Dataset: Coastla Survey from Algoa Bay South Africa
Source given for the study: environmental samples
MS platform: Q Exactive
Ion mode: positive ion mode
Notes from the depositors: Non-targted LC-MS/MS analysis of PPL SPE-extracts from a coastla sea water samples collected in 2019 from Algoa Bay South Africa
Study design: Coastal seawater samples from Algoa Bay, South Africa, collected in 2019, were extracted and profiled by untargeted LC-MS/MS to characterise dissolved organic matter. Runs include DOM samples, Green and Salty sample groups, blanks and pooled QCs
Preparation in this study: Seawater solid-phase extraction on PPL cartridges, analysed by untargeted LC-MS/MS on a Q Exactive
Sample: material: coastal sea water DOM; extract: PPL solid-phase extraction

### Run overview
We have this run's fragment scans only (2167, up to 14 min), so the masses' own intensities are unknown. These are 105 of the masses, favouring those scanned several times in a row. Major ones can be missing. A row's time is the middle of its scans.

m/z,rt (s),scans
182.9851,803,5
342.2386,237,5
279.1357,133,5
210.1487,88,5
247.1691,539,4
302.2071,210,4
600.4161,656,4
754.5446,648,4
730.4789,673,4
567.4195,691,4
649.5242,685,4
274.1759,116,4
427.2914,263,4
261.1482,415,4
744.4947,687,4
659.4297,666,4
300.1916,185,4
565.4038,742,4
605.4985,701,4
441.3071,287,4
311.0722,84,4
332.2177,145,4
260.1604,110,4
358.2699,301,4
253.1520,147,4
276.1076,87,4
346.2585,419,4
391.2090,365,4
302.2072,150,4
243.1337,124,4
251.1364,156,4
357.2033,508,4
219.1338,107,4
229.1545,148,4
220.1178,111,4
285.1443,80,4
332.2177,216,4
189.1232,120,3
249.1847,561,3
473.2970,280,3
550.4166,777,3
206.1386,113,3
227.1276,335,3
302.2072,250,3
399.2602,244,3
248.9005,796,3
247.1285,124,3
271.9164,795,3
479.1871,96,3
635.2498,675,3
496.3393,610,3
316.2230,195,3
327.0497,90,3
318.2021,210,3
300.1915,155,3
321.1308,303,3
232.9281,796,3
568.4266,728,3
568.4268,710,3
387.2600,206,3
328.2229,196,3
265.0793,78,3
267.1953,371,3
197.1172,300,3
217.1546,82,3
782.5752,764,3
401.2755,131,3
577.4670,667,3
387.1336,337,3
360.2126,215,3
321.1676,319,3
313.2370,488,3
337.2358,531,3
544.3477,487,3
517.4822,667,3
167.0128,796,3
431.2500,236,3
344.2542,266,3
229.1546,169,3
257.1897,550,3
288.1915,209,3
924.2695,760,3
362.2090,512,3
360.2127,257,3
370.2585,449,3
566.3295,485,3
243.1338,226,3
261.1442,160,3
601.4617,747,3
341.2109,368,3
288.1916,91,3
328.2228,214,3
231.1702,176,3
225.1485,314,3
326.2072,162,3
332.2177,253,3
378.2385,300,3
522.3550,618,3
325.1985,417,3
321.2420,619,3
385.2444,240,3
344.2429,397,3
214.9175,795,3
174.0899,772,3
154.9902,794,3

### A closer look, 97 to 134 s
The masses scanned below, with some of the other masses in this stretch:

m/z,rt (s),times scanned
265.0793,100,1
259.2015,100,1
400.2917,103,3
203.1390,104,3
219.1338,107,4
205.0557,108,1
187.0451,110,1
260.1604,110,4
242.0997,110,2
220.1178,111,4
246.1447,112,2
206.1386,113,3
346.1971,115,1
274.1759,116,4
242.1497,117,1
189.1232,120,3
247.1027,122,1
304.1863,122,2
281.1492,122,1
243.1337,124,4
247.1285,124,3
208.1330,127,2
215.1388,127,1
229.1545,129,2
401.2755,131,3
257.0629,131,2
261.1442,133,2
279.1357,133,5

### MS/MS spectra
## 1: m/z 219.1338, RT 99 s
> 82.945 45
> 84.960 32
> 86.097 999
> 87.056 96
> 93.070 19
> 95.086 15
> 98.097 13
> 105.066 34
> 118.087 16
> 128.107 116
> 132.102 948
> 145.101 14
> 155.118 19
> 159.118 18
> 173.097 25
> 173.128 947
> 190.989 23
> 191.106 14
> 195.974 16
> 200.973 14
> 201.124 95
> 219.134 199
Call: C9H18N2O4, [M+H]+: Serylleucine or an isomer (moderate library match). CC(C)CC(NC(=O)C(N)CO)C(=O)O.
Peak assignments:
  86.097 C5H12N+
  87.056 C3H7N2O+
  132.102 C6H14NO2+ (C3H5NO2 lost)
  155.118 C8H15N2O+ (CH2O2 + H2O lost)
  173.128 C8H17N2O2+ (CH2O2 lost)
  201.124 C9H17N2O3+ (H2O lost)
  219.134 precursor

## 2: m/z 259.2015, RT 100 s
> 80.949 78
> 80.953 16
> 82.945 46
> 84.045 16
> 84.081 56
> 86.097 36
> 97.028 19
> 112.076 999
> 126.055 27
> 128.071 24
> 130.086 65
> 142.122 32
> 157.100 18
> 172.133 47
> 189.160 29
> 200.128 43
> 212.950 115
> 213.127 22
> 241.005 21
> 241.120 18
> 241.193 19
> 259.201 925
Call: The ion is C13H27N2O3+.
Peak assignments:
  84.081 C5H10N+
  112.076 C6H10NO+
  130.086 C6H12NO2+
  172.133 C9H18NO2+ (C4H9NO lost)
  200.128 C10H18NO3+ (C3H9N lost)
  259.201 precursor

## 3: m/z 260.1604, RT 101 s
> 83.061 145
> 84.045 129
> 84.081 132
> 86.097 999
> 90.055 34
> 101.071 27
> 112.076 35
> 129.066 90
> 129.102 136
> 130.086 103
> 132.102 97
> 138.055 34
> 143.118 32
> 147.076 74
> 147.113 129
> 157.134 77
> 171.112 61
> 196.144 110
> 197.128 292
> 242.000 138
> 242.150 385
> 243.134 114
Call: C11H22N3O4+; most likely C11H21N3O4 as [M+H]+. No structure assigned.
Peak assignments:
  83.061 C4H7N2+
  84.045 C4H6NO+
  84.081 C5H10N+
  86.097 C5H12N+
  129.066 C5H9N2O2+
  129.102 C6H13N2O+
  130.086 C6H12NO2+
  132.102 C6H14NO2+
  147.076 C5H11N2O3+
  147.113 C6H15N2O2+
  157.134 C8H17N2O+
  171.112 C8H15N2O2+ (C3H7NO2 lost)
  196.144 C10H18N3O+ (CH2O2 + H2O lost)
  197.128 C10H17N2O2+ (CH5NO2 lost)
  242.150 C11H20N3O3+ (H2O lost)
  243.134 C11H19N2O4+ (NH3 lost)
Candidates for C11H21N3O4 [M+H]+, with the chance of each:
  0.10 Gln-Ile, CCC(C)C(NC(=O)C(N)CCC(N)=O)C(=O)O
  0.06 Gln-Leu, CC(C)CC(NC(=O)C(N)CCC(N)=O)C(=O)O
  0.84 other

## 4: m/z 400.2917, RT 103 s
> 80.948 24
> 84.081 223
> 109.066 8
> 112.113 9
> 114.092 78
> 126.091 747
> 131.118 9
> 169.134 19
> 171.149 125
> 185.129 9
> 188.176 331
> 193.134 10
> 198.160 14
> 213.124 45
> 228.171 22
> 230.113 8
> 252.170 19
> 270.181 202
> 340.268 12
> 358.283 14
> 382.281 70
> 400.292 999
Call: Tentative composition C19H38N5O4+.
Peak assignments:
  84.081 C5H10N+
  114.092 C6H12NO+
  126.091 C7H12NO+
  171.149 C9H19N2O+
  188.176 C9H22N3O+
  213.124 C10H17N2O3+
  270.181 C13H24N3O3+
  382.281 C19H36N5O3+ (H2O lost)
  400.292 precursor

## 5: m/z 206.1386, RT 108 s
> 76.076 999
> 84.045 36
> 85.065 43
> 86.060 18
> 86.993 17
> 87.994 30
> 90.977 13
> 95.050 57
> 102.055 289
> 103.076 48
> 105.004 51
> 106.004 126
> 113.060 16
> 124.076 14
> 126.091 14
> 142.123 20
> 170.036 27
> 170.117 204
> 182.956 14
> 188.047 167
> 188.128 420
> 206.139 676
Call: [M+H]+ of C9H19NO4, probably Dexpanthenol, CC(C)(CO)C(O)C(=O)NCCCO.
Peak assignments:
  76.076 C3H10NO+
  85.065 C5H9O+
  95.050 C6H7O+
  102.055 C4H8NO2+ (piece *C(=O)NCCCO)
  103.076 C5H11O2+ (piece *C(O)C(C)(C)CO)
  170.117 C9H16NO2+ (2 H2O lost)
  188.128 C9H18NO3+ (H2O lost)
  206.139 precursor
Candidates for C9H19NO4 [M+H]+, with the chance of each:
  0.83 Dexpanthenol, CC(C)(CO)C(O)C(=O)NCCCO
  0.17 other

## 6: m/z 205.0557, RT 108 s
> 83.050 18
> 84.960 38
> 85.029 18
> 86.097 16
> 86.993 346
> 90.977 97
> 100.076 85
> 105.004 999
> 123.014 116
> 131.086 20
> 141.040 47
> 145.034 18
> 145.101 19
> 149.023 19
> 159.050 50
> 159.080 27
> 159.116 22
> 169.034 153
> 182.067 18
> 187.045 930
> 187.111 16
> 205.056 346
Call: Mass differences fit H2O to 187.045, 2 H2O to 169.034. No formula scored well. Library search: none.

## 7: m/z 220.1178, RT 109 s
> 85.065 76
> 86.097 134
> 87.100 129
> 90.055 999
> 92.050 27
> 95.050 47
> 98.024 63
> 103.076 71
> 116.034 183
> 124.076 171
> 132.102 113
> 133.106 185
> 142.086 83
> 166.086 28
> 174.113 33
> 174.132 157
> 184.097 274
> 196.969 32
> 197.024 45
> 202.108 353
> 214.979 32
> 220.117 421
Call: [M+H]+ of C9H17NO5. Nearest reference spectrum pantothenic acid, CC(C)(CO)C(O)C(=O)NCCC(=O)O; the fit is partial, so an isomer is as likely.
Peak assignments:
  85.065 C5H9O+
  86.097 C5H12N+
  90.055 C3H8NO2+
  95.050 C6H7O+
  98.024 C4H4NO2+
  103.076 C5H11O2+
  116.034 C4H6NO3+
  124.076 C7H10NO+
  142.086 C7H12NO2+ (C2H6O3 lost)
  166.086 C9H12NO2+ (3 H2O lost)
  174.113 C8H16NO3+ (CH2O2 lost)
  184.097 C9H14NO3+ (2 H2O lost)
  202.108 C9H16NO4+ (H2O lost)
  220.117 precursor

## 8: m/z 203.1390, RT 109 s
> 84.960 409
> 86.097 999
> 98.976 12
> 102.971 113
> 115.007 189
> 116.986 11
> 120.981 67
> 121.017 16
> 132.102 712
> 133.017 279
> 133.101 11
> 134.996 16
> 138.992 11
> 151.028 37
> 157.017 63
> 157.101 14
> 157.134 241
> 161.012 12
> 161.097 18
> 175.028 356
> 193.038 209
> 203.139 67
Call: C9H19N2O3+; most likely C9H18N2O3 as [M+H]+. No structure assigned. Likely class: Carboxylic acids and derivatives.
Peak assignments:
  86.097 C5H12N+
  132.102 C6H14NO2+ (C3H5NO lost)
  157.134 C8H17N2O+ (CH2O2 lost)
  203.139 precursor
Candidates for C9H18N2O3 [M+H]+, with the chance of each:
  0.38 Ala-Ile, CCC(C)C(NC(=O)C(C)N)C(=O)O
  0.22 Ala-Leu, CC(C)CC(NC(=O)C(C)N)C(=O)O
  0.40 other

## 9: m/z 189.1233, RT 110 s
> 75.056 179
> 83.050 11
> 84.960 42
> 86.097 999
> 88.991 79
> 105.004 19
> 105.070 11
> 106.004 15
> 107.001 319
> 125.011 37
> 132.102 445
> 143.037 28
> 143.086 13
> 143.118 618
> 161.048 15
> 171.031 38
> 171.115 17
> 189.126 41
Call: C8H17N2O3+; most likely C8H16N2O3 as [M+H]+. No structure assigned.
Peak assignments:
  75.056 C2H7N2O+
  86.097 C5H12N+
  132.102 C6H14NO2+ (C2H3NO lost)
  143.118 C7H15N2O+ (CH2O2 lost)
Candidates for C8H16N2O3 [M+H]+, with the chance of each:
  0.15 Gly-Ile, CCC(C)C(NC(=O)CN)C(=O)O
  0.12 Gly-Leu, CC(C)CC(NC(=O)CN)C(=O)O
  0.73 other

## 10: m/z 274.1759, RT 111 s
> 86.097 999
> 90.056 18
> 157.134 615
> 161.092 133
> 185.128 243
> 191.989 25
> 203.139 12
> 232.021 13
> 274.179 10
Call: C12H24N3O4+; most likely C12H23N3O4 as [M+H]+. No structure assigned. Likely class: Polypeptides.
Peak assignments:
  86.097 C5H12N+
  157.134 C8H17N2O+
  161.092 C6H13N2O3+
  185.128 C9H17N2O2+ (C3H7NO2 lost)
  274.179 precursor
Candidates for C12H23N3O4 [M+H]+, with the chance of each:
  0.13 Ile-Ala-Ala, CCC(C)C(N)C(=O)NC(C)C(=O)NC(C)C(=O)O
  0.07 Leu-Ala-Ala, CC(C)CC(N)C(=O)NC(C)C(=O)NC(C)C(=O)O
  0.05 Ala-Ile-Ala, CCC(C)C(NC(=O)C(C)N)C(=O)NC(C)C(=O)O
  0.03 Ala-Leu-Ala, CC(C)CC(NC(=O)C(C)N)C(=O)NC(C)C(=O)O
  0.72 other

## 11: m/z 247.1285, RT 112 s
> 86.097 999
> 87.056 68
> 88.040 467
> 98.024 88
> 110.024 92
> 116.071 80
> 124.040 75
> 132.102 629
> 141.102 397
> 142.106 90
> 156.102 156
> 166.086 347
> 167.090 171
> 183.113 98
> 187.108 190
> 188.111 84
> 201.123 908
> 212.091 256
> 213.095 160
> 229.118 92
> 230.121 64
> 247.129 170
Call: C10H19N2O5+; most likely C10H18N2O5 as [M+H]+. No structure assigned. Likely class: Carboxylic acids and derivatives.
Peak assignments:
  86.097 C5H12N+
  87.056 C3H7N2O+
  88.040 C3H6NO2+
  98.024 C4H4NO2+
  110.024 C5H4NO2+
  116.071 C5H10NO2+
  124.040 C6H6NO2+
  132.102 C6H14NO2+
  141.102 C7H13N2O+
  156.102 C8H14NO2+ (C2H5NO3 lost)
  166.086 C9H12NO2+
  183.113 C9H15N2O2+ (CH2O2 + H2O lost)
  187.108 C8H15N2O3+ (C2H4O2 lost)
  201.123 C9H17N2O3+ (CH2O2 lost)
  212.091 C10H14NO4+ (H2O + NH3 lost)
  229.118 C10H17N2O4+ (H2O lost)
  247.129 precursor

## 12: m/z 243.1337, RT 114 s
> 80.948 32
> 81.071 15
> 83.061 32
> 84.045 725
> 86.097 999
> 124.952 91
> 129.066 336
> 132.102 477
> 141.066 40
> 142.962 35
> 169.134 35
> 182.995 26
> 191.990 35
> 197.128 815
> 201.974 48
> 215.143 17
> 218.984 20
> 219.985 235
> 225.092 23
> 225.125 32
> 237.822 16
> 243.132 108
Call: The ion is C11H19N2O4+. Likely class: Carboxylic acids and derivatives.
Peak assignments:
  84.045 C4H6NO+
  86.097 C5H12N+
  129.066 C5H9N2O2+
  132.102 C6H14NO2+
  141.066 C6H9N2O2+
  197.128 C10H17N2O2+ (CH2O2 lost)
  243.132 precursor

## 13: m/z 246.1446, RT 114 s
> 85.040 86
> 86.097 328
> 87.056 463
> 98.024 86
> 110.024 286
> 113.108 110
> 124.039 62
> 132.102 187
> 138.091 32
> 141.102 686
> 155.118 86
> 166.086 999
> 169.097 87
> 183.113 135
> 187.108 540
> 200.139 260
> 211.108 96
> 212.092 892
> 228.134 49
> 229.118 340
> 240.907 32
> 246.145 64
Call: C10H20N3O4+; most likely C10H19N3O4 as [M+H]+. No structure assigned. Likely class: Carboxylic acids and derivatives.
Peak assignments:
  85.040 C3H5N2O+
  86.097 C5H12N+
  87.056 C3H7N2O+
  98.024 C4H4NO2+
  110.024 C5H4NO2+
  113.108 C6H13N2+
  124.039 C6H6NO2+
  132.102 C6H14NO2+
  141.102 C7H13N2O+
  155.118 C8H15N2O+ (C2H5NO3 lost)
  166.086 C9H12NO2+
  169.097 C8H13N2O2+ (C2H7NO2 lost)
  183.113 C9H15N2O2+ (CH5NO2 lost)
  187.108 C8H15N2O3+ (C2H5NO lost)
  200.139 C9H18N3O2+ (CH2O2 lost)
  211.108 C10H15N2O3+ (H2O + NH3 lost)
  228.134 C10H18N3O3+ (H2O lost)
  229.118 C10H17N2O4+ (NH3 lost)
  246.145 precursor
Candidates for C10H19N3O4 [M+H]+, with the chance of each:
  0.18 Asparaginyl-Isoleucine, CCC(C)C(NC(=O)C(N)CC(N)=O)C(=O)O
  0.04 Asn-Leu, CC(C)CC(NC(=O)C(N)CC(N)=O)C(=O)O
  0.78 other

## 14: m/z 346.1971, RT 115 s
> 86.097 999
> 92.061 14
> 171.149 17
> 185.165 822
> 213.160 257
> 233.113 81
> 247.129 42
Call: C15H28N3O6+; most likely C15H27N3O6 as [M+H]+. No structure assigned. Likely class: Polypeptides.
Peak assignments:
  86.097 C5H12N+
  185.165 C10H21N2O+
  213.160 C11H21N2O2+
  233.113 C9H17N2O5+
  247.129 C10H19N2O5+ (C5H9NO lost)

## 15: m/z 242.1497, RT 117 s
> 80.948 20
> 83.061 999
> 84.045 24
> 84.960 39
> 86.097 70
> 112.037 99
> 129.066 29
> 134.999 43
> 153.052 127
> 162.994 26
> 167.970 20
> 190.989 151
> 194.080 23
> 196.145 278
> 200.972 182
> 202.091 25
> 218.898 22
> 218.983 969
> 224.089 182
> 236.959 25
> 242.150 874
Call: The ion is C11H20N3O3+. Another ion of the same compound would help confirm this.

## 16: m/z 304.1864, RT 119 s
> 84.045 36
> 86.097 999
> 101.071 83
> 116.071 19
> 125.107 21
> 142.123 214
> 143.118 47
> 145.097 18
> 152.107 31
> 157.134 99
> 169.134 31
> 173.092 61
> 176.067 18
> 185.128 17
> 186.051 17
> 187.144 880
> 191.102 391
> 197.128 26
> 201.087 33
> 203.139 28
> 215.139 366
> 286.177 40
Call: C13H26N3O5+; most likely C13H25N3O5 as [M+H]+. No structure assigned. Likely class: Polypeptides.
Peak assignments:
  86.097 C5H12N+
  101.071 C4H9N2O+
  142.123 C8H16NO+
  143.118 C7H15N2O+
  157.134 C8H17N2O+
  173.092 C7H13N2O3+
  187.144 C9H19N2O2+
  191.102 C7H15N2O4+
  215.139 C10H19N2O3+ (C3H7NO2 lost)
Candidates for C13H25N3O5 [M+H]+, with the chance of each:
  0.11 Leu-Ala-Thr, CC(C)CC(N)C(=O)NC(C)C(=O)NC(C(=O)O)C(C)O
  0.89 other

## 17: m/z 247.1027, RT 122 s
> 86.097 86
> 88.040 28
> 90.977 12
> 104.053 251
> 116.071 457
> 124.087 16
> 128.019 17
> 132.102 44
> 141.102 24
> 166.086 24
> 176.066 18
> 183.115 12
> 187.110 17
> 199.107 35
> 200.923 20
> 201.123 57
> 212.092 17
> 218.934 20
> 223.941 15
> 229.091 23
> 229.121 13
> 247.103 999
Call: Low-mass fragments fit 116.071 C5H10NO2+, 88.040 C3H6NO2+. No formula scored well. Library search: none.

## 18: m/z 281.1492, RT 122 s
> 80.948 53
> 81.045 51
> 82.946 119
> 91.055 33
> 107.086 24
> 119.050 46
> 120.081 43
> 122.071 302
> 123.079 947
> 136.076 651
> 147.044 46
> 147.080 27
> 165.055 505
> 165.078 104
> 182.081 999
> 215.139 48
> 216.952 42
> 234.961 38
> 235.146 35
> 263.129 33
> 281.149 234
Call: C14H21N2O4+; most likely C14H20N2O4 as [M+H]+. No structure assigned. Likely class: Carboxylic acids and derivatives.
Peak assignments:
  81.045 C4H5N2+
  119.050 C8H7O+
  120.081 C8H10N+
  136.076 C8H10NO+
  147.044 C9H7O2+
  165.055 C9H9O3+
  182.081 C9H12NO3+ (C5H9NO lost)
  215.139 C10H19N2O3+ (C4H2O lost)
  281.149 precursor
Candidates for C14H20N2O4 [M+H]+, with the chance of each:
  0.07 2-(5-aminopentanoylamino)-3-(4-hydroxyphenyl)propanoic acid, NCCCCC(=O)NC(Cc1ccc(O)cc1)C(=O)O
  0.06 Val-Tyr, CC(C)C(N)C(=O)NC(Cc1ccc(O)cc1)C(=O)O
  0.87 other

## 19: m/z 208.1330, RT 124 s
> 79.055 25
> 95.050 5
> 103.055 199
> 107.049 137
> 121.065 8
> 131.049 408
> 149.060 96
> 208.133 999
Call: The ion is C12H18NO2+.
Peak assignments:
  79.055 C6H7+
  103.055 C8H7+
  107.049 C7H7O+
  131.049 C9H7O+
  149.060 C9H9O2+ (C3H9N lost)
  208.133 precursor

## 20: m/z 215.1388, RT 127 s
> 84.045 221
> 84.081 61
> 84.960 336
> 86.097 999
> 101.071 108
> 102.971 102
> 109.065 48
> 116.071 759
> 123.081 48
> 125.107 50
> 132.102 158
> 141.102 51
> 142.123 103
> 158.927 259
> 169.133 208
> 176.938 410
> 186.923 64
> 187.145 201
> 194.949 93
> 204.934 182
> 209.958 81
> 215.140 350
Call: C10H19N2O3+; most likely C10H18N2O3 as [M+H]+. No structure assigned. Likely class: Carboxylic acids and derivatives.
Peak assignments:
  84.045 C4H6NO+
  84.081 C5H10N+
  86.097 C5H12N+
  101.071 C4H9N2O+
  109.065 C7H9O+
  116.071 C5H10NO2+ (C5H9NO lost)
  123.081 C8H11O+ (C2H8N2O2 lost)
  125.107 C7H13N2+ (C3H6O3 lost)
  132.102 C6H14NO2+ (C4H5NO lost)
  141.102 C7H13N2O+ (C3H6O2 lost)
  142.123 C8H16NO+ (C2H3NO2 lost)
  169.133 C9H17N2O+ (CH2O2 lost)
  187.145 C9H19N2O2+ (CO lost)
  215.140 precursor

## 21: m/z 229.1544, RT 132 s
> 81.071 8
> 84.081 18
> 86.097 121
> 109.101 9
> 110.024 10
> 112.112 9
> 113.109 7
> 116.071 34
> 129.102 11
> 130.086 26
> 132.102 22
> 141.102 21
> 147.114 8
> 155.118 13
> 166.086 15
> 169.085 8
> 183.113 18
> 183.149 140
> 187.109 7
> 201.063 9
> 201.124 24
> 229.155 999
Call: C11H21N2O3+; most likely C11H20N2O3 as [M+H]+. No structure assigned.
Peak assignments:
  81.071 C6H9+
  84.081 C5H10N+
  86.097 C5H12N+
  109.101 C8H13+
  110.024 C5H4NO2+
  112.112 C7H14N+
  116.071 C5H10NO2+
  129.102 C6H13N2O+
  130.086 C6H12NO2+ (C5H9NO lost)
  132.102 C6H14NO2+ (C5H7NO lost)
  141.102 C7H13N2O+ (C4H8O2 lost)
  147.114 C6H15N2O2+ (C5H6O lost)
  155.118 C8H15N2O+ (C3H6O2 lost)
  166.086 C9H12NO2+
  169.085 C9H13O3+ (C2H8N2 lost)
  183.113 C9H15N2O2+ (C2H6O lost)
  183.149 C10H19N2O+ (CH2O2 lost)
  201.124 C9H17N2O3+ (C2H4 lost)
  229.155 precursor

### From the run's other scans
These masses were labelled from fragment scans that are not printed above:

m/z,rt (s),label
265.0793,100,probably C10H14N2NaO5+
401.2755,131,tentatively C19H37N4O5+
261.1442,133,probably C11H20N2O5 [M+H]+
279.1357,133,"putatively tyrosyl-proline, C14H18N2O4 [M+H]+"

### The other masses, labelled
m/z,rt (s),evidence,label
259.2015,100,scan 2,C13H27N2O3+
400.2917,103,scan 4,tentatively C19H38N5O4+
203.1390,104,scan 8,probably C9H18N2O3 [M+H]+
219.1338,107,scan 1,"tentatively Serylleucine or an isomer, C9H18N2O4 [M+H]+"
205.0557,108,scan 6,unknown
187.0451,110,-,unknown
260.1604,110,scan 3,probably C11H21N3O4 [M+H]+
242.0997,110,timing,probably [M+Na]+ of the molecule that gives 220.1178 (tentatively pantothenic acid or an isomer)
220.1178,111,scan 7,"tentatively pantothenic acid or an isomer, C9H17NO5 [M+H]+"
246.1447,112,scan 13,probably C10H19N3O4 [M+H]+
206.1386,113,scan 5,"likely Dexpanthenol, C9H19NO4 [M+H]+"
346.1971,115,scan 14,probably C15H27N3O6 [M+H]+
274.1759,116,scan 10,probably C12H23N3O4 [M+H]+
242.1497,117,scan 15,probably C11H20N3O3+
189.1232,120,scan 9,probably C8H16N2O3 [M+H]+
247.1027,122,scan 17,unknown
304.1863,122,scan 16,probably C13H25N3O5 [M+H]+
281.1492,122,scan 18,probably C14H20N2O4 [M+H]+
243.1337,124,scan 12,C11H19N2O4+
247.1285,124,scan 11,probably C10H18N2O5 [M+H]+
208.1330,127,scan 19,C12H18NO2+
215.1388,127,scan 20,probably C10H18N2O3 [M+H]+
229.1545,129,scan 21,probably C11H20N2O3 [M+H]+
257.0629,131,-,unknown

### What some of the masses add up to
- At 111 s, 2 masses probably come from one molecule, tentatively pantothenic acid or an isomer (C9H17NO5): 220.1178 [M+H]+ and 242.0997 [M+Na]+.